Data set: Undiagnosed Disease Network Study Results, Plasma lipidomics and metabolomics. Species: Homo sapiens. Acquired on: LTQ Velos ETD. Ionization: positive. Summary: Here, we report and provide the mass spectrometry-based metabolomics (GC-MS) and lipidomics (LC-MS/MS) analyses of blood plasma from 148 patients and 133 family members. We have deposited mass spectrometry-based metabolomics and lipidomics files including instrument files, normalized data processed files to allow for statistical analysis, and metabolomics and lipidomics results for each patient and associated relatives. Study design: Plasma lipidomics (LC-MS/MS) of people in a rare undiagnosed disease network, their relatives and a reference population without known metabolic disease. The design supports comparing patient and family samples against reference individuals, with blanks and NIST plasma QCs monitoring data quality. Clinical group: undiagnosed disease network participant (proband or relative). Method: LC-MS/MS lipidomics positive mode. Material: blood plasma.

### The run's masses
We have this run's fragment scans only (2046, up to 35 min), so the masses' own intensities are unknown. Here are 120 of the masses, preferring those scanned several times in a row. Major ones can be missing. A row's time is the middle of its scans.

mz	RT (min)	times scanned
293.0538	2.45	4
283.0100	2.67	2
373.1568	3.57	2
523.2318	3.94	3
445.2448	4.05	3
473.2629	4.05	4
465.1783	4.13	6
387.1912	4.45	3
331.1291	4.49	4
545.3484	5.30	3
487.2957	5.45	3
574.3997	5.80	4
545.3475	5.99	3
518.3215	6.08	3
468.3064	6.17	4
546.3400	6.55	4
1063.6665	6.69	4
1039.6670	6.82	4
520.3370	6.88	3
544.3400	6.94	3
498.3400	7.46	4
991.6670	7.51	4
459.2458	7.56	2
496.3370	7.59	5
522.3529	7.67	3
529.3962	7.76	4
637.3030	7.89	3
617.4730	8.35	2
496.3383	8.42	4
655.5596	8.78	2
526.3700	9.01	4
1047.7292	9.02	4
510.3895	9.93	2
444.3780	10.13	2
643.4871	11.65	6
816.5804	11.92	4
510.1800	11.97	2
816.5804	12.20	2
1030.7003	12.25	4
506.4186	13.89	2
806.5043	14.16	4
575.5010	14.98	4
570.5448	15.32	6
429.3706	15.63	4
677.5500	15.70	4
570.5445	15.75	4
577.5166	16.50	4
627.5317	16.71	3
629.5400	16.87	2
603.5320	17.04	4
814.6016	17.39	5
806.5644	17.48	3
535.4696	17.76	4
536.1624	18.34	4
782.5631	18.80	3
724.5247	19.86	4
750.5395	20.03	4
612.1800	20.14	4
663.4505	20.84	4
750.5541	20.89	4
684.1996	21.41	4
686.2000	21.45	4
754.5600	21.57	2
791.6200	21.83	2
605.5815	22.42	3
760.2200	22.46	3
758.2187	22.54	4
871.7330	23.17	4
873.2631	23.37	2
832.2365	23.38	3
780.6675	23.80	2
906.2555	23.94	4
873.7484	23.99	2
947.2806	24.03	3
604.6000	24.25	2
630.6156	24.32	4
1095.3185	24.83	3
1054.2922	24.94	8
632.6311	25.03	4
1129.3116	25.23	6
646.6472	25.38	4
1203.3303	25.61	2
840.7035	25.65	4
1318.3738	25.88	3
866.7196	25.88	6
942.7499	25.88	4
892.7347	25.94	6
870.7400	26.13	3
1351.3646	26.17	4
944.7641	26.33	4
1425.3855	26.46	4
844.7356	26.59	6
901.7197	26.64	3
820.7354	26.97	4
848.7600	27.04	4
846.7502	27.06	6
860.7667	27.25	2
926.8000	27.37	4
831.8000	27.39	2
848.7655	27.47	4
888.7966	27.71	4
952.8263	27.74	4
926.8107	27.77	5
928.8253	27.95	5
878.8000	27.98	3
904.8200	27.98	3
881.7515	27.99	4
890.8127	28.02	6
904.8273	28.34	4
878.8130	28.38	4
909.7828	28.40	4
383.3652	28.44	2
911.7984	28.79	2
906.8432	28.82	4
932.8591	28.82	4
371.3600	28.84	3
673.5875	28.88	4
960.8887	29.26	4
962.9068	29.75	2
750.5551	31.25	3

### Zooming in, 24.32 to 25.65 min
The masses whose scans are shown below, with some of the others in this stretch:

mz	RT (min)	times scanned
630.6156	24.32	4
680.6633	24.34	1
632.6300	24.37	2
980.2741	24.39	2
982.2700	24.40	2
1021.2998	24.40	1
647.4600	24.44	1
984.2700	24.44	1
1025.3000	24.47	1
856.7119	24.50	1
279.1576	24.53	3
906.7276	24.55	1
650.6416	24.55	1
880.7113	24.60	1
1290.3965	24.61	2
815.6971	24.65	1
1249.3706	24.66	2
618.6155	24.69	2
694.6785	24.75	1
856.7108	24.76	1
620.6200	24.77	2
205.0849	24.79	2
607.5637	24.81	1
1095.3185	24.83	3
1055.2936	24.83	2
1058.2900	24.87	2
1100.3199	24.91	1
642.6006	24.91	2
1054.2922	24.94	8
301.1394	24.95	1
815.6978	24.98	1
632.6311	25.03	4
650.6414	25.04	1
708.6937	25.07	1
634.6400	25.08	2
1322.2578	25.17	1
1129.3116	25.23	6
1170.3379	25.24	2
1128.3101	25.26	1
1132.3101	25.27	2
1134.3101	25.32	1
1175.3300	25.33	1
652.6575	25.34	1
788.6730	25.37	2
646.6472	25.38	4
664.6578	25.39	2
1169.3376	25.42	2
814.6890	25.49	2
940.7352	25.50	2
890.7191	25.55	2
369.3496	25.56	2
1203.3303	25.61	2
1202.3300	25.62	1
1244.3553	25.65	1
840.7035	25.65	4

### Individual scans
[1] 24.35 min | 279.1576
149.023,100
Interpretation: C16H23O4+; most likely C16H22O4 as [M+H]+. No structure assigned. Class: Benzene and substituted derivatives.
Peaks: 149.023 C8H5O3+
Chance of each structure for C16H22O4 [M+H]+: Dibutyl phthalate, CCCCOC(=O)c1ccccc1C(=O)OCCCC (0.27); Diisobutyl phthalate, CC(C)COC(=O)c1ccccc1C(=O)OCC(C)C (0.06); Octyl hydrogen phthalate, CCCCCCCCOC(=O)c1ccccc1C(=O)O (0.05); other (0.62)

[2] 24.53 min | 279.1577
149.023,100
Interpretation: C16H23O4+; most likely C16H22O4 as [M+H]+. No structure assigned. Class: Benzene and substituted derivatives. This scan alone may not settle the call.
Peaks: 149.023 C8H5O3+
Chance of each structure for C16H22O4 [M+H]+: Dibutyl phthalate, CCCCOC(=O)c1ccccc1C(=O)OCCCC (0.25); Diisobutyl phthalate, CC(C)COC(=O)c1ccccc1C(=O)OCC(C)C (0.06); Octyl hydrogen phthalate, CCCCCCCCOC(=O)c1ccccc1C(=O)O (0.06); other (0.63)

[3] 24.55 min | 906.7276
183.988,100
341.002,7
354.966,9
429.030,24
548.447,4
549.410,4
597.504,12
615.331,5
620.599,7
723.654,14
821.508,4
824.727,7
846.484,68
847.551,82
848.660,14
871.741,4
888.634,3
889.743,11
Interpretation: Tentative composition C54H101NO7P+. This scan alone may not settle the call.

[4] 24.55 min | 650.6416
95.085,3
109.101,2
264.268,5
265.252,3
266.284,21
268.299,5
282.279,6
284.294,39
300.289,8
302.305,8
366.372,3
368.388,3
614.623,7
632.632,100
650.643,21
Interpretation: Tentatively the lipid Cer 42:1;O2 (C42H83NO3, [M+H]+).
Peaks: 650.643 precursor; 632.632 C42H82NO2+; 614.623 C42H80NO+; 302.305 C18H40NO2+; 300.289 C18H38NO2+; 284.294 C18H38NO+; 282.279 C18H36NO+; 268.299 C18H38N+; 266.284 C18H36N+; 264.268 C18H34N+

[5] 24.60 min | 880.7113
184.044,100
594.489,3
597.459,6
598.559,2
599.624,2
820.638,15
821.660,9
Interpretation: Tentative composition C52H99NO7P+. This scan alone may not settle the call.

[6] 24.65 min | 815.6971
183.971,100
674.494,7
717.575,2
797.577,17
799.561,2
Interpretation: Tentative composition C47H96N2O6P+. Much of the strong signal is not assigned to this ion.

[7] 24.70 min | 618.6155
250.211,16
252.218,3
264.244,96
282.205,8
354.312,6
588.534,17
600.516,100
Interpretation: Ion formula C41H80NO2+; adduct and structure open. This scan alone may not settle the call. Much of the strong signal is not assigned to this ion.

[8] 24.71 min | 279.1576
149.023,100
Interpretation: C16H23O4+; most likely C16H22O4 as [M+H]+. No structure assigned. Class: Benzene and substituted derivatives.
Peaks: 149.023 C8H5O3+
Chance of each structure for C16H22O4 [M+H]+: Dibutyl phthalate, CCCCOC(=O)c1ccccc1C(=O)OCCCC (0.27); Diisobutyl phthalate, CC(C)COC(=O)c1ccccc1C(=O)OCC(C)C (0.06); Octyl hydrogen phthalate, CCCCCCCCOC(=O)c1ccccc1C(=O)O (0.06); other (0.61)

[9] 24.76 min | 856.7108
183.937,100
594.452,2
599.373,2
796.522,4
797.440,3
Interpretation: Tentative composition C50H99NO7P+. This scan alone may not settle the call. Much of the strong signal is not assigned to this ion.

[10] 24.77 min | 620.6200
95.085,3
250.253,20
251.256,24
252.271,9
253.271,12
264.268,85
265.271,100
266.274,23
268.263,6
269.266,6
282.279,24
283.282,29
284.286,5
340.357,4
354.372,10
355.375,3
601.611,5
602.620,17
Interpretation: Tentative composition C41H80NO2+. What was isolated is the M+2 isotope of that ion.

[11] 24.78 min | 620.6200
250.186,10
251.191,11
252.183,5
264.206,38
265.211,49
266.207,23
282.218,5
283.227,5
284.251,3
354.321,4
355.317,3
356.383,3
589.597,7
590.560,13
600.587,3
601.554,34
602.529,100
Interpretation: Tentative composition C41H80NO2+. What was isolated is the M+2 isotope of that ion.

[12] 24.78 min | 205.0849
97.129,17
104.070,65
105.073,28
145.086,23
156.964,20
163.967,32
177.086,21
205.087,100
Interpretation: Tentative composition C12H13O3+. This scan alone may not settle the call.

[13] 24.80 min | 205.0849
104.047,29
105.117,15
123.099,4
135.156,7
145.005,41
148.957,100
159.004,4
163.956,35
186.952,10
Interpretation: Tentative composition C12H13O3+. This scan alone may not settle the call. Much of the strong signal is not assigned to this ion.

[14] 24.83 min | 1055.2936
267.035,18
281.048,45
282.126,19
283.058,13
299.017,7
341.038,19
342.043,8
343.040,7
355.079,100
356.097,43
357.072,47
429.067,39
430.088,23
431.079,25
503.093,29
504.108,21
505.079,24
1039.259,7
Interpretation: Reads as siloxane background ion. This scan alone may not settle the call.

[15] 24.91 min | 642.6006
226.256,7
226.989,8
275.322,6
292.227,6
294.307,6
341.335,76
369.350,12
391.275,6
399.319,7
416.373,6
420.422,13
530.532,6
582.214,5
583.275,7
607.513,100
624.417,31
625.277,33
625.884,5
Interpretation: Tentative composition C39H80NO5+.

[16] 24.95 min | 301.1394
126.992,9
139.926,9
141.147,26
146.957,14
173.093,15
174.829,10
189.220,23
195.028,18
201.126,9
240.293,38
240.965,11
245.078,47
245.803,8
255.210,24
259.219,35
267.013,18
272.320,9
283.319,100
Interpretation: Tentative composition C16H22NaO4+. This scan alone may not settle the call.

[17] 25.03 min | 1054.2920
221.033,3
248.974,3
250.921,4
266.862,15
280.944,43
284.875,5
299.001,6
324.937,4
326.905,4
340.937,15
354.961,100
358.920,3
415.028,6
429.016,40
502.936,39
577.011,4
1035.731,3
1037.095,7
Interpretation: Reads as siloxane background ion. This scan alone may not settle the call.

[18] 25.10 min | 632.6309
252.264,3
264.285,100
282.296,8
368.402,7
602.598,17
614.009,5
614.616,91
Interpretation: Ion formula C42H82NO2+; adduct and structure open. This scan alone may not settle the call.

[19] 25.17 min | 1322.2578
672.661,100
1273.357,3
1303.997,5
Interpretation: Tentative composition C84H166N2NaO6+. Another ion of the same compound would help confirm this. Much of the strong signal is not assigned to this ion.

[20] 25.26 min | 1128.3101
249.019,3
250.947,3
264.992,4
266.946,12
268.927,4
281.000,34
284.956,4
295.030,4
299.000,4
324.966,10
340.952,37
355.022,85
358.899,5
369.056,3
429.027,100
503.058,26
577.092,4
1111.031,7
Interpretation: Reads as siloxane background ion. This scan alone may not settle the call.

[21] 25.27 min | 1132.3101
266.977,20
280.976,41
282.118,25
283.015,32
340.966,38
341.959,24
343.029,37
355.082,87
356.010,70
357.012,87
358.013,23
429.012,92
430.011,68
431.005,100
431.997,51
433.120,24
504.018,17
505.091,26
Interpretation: Reads as siloxane background ion. This scan alone may not settle the call.

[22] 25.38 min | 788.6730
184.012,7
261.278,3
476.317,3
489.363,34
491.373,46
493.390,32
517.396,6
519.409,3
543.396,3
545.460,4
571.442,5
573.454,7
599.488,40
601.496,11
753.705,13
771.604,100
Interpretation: Ion formula C49H90NO6+; adduct and structure open. This scan alone may not settle the call. Much of the strong signal is not assigned to this ion.

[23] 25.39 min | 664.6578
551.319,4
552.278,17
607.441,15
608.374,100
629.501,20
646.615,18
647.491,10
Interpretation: Tentative composition C43H86NO3+. This scan alone may not settle the call. Much of the strong signal is not assigned to this ion.

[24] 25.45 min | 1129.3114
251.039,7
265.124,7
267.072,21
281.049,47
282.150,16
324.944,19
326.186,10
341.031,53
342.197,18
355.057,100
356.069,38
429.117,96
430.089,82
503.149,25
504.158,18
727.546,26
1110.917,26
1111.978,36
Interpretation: Reads as siloxane background ion. This scan alone may not settle the call.

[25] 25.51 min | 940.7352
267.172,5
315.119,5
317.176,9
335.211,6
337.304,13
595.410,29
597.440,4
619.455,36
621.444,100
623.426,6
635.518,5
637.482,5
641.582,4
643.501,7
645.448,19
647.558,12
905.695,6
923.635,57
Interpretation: Tentative composition C61H98NO6+.

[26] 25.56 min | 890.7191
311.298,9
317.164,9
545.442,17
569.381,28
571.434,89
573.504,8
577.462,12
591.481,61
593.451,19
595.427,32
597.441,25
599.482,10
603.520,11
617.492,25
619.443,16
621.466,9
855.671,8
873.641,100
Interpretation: Tentative composition C57H96NO6+. Class: Glycerolipids.
Peaks: 617.492 C42H65O3+; 603.520 C38H69NO4+•; 599.482 C42H63O2+; 591.481 C36H65NO5+•; 577.462 C39H61O3+; 573.504 C41H65O+; 571.434 C36H59O5+; 569.381 C35H53O6+; 545.442 C34H59NO4+•

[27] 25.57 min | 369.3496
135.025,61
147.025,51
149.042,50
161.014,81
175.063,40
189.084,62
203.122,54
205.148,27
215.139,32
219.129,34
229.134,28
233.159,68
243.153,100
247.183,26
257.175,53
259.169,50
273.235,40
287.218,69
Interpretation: Ion formula C27H45+; adduct and structure open. This scan alone may not settle the call. Much of the strong signal is not assigned to this ion.

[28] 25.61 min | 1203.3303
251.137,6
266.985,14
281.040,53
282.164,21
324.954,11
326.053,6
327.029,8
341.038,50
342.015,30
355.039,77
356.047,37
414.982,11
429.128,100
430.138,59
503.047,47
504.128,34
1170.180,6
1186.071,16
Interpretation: Reads as siloxane background ion. This scan alone may not settle the call.

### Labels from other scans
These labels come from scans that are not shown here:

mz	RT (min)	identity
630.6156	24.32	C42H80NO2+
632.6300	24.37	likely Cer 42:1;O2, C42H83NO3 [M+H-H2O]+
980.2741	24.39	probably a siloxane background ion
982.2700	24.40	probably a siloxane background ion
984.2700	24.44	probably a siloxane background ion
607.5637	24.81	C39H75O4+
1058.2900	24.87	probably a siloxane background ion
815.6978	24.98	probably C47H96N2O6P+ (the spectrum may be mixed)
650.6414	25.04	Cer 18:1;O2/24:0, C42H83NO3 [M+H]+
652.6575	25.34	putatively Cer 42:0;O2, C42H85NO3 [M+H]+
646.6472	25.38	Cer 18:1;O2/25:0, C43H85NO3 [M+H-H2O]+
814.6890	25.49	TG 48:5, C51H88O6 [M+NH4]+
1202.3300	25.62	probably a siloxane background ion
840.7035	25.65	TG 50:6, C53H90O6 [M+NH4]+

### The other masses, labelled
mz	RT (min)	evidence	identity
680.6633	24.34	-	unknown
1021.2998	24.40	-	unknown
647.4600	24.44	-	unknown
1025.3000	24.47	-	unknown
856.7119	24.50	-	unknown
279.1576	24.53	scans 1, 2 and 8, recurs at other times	probably C16H22O4 [M+H]+ (perhaps background, or a peak's tail)
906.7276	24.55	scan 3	tentatively C54H101NO7P+
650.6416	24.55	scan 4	tentatively Cer 42:1;O2, C42H83NO3 [M+H]+
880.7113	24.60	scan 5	tentatively C52H99NO7P+
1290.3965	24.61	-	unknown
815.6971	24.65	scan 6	tentatively C47H96N2O6P+ (the spectrum may be mixed)
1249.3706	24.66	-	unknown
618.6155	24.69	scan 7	probably C41H80NO2+ (the spectrum may be mixed)
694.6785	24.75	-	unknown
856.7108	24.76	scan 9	tentatively C50H99NO7P+ (the spectrum may be mixed)
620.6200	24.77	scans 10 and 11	perhaps an isotope peak of C41H80NO2+
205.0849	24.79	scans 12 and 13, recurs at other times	tentatively C12H13O3+ (perhaps background, or a peak's tail)
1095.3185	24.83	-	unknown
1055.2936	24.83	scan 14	probably a siloxane background ion
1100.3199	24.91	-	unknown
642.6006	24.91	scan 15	tentatively C39H80NO5+
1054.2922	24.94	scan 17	probably a siloxane background ion
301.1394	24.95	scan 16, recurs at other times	tentatively C16H22NaO4+ (perhaps background, or a peak's tail)
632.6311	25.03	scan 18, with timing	probably [M+H-H2O]+ of the molecule that gives 650.6414 (Cer 18:1;O2/24:0)
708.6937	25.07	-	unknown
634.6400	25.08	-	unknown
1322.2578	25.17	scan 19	tentatively C84H166N2NaO6+ (the spectrum may be mixed)
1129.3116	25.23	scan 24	probably a siloxane background ion
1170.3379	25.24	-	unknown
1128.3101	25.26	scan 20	probably a siloxane background ion
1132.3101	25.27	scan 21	probably a siloxane background ion
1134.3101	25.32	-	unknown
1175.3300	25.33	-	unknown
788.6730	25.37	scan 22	probably C49H90NO6+ (the spectrum may be mixed)
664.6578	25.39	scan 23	tentatively C43H86NO3+ (the spectrum may be mixed)
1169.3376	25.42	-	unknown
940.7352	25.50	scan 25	tentatively C61H98NO6+
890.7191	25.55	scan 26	tentatively C57H96NO6+
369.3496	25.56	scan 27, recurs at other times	probably C27H45+ (the spectrum may be mixed) (perhaps background, or a peak's tail)
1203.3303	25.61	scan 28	probably a siloxane background ion
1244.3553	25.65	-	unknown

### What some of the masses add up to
- At 25.04 min, 2 masses probably come from one molecule, Cer 18:1;O2/24:0 (C42H83NO3): 650.6414 [M+H]+ and 632.6311 [M+H-H2O]+.